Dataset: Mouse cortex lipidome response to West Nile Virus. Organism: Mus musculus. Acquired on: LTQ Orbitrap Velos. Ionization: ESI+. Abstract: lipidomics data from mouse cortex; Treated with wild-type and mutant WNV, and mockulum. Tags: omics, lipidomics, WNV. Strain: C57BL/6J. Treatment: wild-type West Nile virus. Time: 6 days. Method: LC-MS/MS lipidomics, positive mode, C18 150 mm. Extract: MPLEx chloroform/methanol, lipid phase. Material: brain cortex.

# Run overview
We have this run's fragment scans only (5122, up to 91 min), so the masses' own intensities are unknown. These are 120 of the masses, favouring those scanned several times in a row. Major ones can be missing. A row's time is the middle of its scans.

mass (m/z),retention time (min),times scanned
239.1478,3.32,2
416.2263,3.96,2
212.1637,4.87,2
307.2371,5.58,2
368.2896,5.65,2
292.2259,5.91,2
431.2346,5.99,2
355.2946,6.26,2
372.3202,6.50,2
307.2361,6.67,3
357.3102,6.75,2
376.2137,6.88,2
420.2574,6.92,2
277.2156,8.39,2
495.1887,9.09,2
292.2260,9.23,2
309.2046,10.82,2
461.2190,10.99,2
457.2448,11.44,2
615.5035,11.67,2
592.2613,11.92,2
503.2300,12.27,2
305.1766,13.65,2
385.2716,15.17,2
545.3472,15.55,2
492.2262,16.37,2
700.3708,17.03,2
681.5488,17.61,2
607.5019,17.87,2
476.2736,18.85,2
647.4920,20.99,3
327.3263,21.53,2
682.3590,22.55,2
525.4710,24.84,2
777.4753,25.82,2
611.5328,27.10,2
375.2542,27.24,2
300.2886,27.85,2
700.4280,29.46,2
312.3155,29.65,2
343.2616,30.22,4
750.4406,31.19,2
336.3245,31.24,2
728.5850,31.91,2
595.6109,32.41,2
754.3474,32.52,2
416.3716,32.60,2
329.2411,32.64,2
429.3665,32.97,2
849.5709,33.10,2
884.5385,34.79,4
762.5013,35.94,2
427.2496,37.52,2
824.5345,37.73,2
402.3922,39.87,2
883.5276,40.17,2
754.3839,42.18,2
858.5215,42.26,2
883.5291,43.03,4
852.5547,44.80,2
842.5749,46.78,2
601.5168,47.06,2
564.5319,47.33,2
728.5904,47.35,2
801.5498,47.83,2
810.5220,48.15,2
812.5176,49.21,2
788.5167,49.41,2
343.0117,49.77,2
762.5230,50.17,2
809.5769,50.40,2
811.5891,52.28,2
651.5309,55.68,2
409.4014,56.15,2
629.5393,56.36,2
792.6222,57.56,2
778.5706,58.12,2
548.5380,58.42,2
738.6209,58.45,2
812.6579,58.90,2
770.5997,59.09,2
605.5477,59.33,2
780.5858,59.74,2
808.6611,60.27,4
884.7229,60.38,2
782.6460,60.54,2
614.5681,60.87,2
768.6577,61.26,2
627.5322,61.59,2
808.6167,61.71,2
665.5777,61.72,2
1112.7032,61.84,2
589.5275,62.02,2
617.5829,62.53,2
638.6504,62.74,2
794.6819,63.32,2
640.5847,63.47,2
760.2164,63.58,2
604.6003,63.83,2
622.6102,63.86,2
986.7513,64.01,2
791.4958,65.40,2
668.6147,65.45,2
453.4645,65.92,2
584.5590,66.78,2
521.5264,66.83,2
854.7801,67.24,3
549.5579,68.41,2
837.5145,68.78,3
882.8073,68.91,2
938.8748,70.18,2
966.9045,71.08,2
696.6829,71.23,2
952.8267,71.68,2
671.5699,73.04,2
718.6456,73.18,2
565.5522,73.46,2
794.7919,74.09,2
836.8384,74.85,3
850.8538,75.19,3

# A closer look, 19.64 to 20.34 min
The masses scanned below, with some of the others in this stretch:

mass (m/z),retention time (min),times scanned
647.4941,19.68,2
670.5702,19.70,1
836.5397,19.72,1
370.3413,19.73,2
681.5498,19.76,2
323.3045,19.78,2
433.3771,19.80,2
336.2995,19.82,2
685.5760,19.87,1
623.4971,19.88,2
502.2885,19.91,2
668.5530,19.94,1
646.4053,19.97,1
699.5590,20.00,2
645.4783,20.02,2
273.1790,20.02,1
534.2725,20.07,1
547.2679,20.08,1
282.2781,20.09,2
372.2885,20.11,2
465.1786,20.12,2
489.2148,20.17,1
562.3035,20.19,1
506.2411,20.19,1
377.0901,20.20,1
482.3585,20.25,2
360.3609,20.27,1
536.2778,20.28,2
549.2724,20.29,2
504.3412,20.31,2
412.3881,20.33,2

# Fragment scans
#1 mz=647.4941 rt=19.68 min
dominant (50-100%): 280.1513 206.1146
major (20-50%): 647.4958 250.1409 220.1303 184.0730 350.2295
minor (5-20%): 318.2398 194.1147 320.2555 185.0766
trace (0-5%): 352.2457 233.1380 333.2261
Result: Likely formula C36H68N2O6 ([M+Na]+, ion C36H68N2NaO6+).

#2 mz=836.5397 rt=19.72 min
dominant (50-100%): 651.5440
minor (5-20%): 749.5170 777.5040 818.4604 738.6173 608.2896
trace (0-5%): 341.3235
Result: Tentative composition C46H79NO10P+. Class: Glycerophospholipids.

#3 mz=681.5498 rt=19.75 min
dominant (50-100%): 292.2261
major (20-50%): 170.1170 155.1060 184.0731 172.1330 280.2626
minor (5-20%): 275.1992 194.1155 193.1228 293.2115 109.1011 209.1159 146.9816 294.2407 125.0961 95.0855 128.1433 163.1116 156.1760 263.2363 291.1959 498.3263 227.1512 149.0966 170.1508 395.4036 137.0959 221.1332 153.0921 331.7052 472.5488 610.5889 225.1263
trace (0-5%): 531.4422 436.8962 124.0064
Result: Low-mass fragments fit 172.1330 C9H18NO2+, 128.1433 C8H18N+, 125.0961 C8H13O+, 109.1011 C8H13+, 95.0855 C7H11+. No formula scored well. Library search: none.

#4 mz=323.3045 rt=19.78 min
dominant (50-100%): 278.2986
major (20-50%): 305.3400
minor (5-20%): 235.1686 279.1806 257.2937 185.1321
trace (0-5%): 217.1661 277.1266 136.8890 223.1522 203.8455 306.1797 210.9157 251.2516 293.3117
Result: Tentative composition C20H39N2O+. A better scan would help confirm this.

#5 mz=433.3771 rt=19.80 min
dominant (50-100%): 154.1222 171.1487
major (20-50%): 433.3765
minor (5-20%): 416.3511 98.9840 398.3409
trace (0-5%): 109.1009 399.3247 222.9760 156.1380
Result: Tentative composition C27H49N2O2+.

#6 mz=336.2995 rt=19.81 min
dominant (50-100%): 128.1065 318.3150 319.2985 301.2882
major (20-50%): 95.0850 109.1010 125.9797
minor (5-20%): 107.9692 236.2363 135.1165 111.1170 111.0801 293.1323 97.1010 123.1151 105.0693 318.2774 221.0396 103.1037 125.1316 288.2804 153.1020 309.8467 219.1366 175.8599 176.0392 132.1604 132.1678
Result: Low-mass fragments fit 135.1165 C10H15+, 128.1065 C7H14NO+, 111.1170 C8H15+, 109.1010 C8H13+, 95.0850 C7H11+. No formula scored well. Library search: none.

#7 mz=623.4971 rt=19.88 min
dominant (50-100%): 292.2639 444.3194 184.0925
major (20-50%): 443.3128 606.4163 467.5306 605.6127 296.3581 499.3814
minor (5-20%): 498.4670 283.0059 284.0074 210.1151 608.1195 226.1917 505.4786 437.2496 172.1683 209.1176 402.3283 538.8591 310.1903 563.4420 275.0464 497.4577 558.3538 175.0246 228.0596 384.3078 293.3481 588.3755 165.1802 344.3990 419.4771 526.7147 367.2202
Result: Tentative composition C36H67N2O6+. Another ion of the same compound would help confirm this.

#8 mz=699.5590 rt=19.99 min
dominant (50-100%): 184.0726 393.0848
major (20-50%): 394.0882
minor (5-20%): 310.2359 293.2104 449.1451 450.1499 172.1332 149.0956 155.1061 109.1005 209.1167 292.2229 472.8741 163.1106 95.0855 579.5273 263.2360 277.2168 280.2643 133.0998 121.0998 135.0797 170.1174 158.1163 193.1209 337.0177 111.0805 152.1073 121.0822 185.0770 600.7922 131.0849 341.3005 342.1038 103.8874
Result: Low-mass fragments fit 172.1332 C9H18NO2+, 170.1174 C9H16NO2+, 111.0805 C7H11O+, 109.1005 C8H13+, 95.0855 C7H11+. No formula scored well. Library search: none.

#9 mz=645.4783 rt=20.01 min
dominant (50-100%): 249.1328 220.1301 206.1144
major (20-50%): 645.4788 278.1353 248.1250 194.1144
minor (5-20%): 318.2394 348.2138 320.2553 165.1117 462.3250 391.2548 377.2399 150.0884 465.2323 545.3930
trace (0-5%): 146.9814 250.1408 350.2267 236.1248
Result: Likely formula C36H66N2O6 ([M+Na]+, ion C36H66N2NaO6+).

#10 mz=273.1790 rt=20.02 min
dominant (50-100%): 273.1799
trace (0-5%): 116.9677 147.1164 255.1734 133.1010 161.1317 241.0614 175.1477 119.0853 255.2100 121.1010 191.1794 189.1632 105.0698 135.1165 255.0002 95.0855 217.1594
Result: Low-mass fragments fit 135.1165 C10H15+, 121.1010 C9H13+, 95.0855 C7H11+. No formula scored well. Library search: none.

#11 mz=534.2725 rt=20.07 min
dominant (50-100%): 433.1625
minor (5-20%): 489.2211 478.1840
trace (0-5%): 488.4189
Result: Tentative composition C34H36N3O3+. A better scan would help confirm this. Some main peaks are unassigned, so the spectrum may be mixed.

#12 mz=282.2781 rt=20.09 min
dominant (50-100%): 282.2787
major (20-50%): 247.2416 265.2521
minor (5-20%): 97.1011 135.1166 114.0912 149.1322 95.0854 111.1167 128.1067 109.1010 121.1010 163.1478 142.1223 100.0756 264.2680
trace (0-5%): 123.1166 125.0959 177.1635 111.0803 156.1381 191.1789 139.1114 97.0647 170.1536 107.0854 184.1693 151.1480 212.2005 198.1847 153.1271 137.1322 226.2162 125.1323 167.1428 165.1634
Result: Mass differences fit NH3 to 265.2521, H2O to 264.2680, H2O + NH3 to 247.2416. Tentatively the lipid FA 18:1 amide (C18H35NO, [M+H]+).

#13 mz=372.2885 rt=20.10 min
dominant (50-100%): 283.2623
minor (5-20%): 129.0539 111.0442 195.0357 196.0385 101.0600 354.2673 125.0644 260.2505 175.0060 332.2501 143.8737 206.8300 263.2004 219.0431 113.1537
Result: Low-mass fragments fit 111.0442 C6H7O2+, 101.0600 C5H9O2+. Ranked ion formulas (unconfirmed): C24H38NO2+, score 0.74. If right, neutral C24H37NO2, [M+H]+. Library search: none.

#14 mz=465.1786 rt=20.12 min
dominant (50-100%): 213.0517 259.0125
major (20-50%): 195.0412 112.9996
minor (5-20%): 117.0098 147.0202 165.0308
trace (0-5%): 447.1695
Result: Ranked ion formulas (unconfirmed): C20H35O8P2+, score 0.52. If right, neutral C20H34O8P2, [M+H]+. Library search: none.

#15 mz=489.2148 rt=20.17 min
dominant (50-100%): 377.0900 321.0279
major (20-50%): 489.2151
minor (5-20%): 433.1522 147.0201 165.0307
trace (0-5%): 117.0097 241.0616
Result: Mass differences fit C4H8 to 433.1522. Ranked ion formulas (unconfirmed): C23H39O7P2+, score 0.30. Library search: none.

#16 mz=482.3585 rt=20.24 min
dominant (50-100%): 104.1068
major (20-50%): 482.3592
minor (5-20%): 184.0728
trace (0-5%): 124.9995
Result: Probably LPC O-16:0, C24H52NO6P, as [M+H]+.

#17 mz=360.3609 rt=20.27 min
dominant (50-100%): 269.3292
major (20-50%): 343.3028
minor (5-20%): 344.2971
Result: Tentative composition C25H46N+.

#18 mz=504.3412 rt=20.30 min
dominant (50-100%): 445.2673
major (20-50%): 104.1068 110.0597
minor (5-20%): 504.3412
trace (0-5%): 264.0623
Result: Elutes with scan 16, and together they fit one molecule, C24H52NO6P, as [M+H]+ there and [M+Na]+ here. The ion is then C24H52NNaO6P+.

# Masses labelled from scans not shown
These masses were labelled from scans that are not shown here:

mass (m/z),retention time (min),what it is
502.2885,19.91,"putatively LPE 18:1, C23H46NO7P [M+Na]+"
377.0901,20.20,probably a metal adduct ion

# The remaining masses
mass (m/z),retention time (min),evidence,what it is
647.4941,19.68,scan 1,probably C36H68N2O6 [M+Na]+
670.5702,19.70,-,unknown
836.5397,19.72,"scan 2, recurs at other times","tentatively C46H79NO10P+ (perhaps background, or a peak's tail)"
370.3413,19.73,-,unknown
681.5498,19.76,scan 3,unknown
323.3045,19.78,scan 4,tentatively C20H39N2O+
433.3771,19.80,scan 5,tentatively C27H49N2O2+
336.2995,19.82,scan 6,unknown
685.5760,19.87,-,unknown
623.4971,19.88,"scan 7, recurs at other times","tentatively C36H67N2O6+ (perhaps background, or a peak's tail)"
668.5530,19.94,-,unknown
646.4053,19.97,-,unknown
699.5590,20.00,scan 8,unknown
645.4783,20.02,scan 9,probably C36H66N2O6 [M+Na]+
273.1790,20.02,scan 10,unknown
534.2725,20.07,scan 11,tentatively C34H36N3O3+ (the spectrum may be mixed)
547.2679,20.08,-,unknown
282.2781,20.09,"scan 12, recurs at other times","tentatively FA 18:1 amide, C18H35NO [M+H]+, usually a lab contaminant (perhaps background, or a peak's tail)"
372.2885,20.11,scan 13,unknown
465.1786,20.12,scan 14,unknown
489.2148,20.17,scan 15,unknown
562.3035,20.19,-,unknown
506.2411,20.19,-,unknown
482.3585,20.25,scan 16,"likely LPC O-16:0, C24H52NO6P [M+H]+"
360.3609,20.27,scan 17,tentatively C25H46N+
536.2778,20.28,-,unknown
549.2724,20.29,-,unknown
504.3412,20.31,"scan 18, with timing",probably [M+Na]+ of the molecule that gives 482.3585 (likely LPC O-16:0)
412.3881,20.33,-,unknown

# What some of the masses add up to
- At 20.25 min, 2 masses probably come from one molecule, likely LPC O-16:0 (C24H52NO6P): 482.3585 [M+H]+ and 504.3412 [M+Na]+.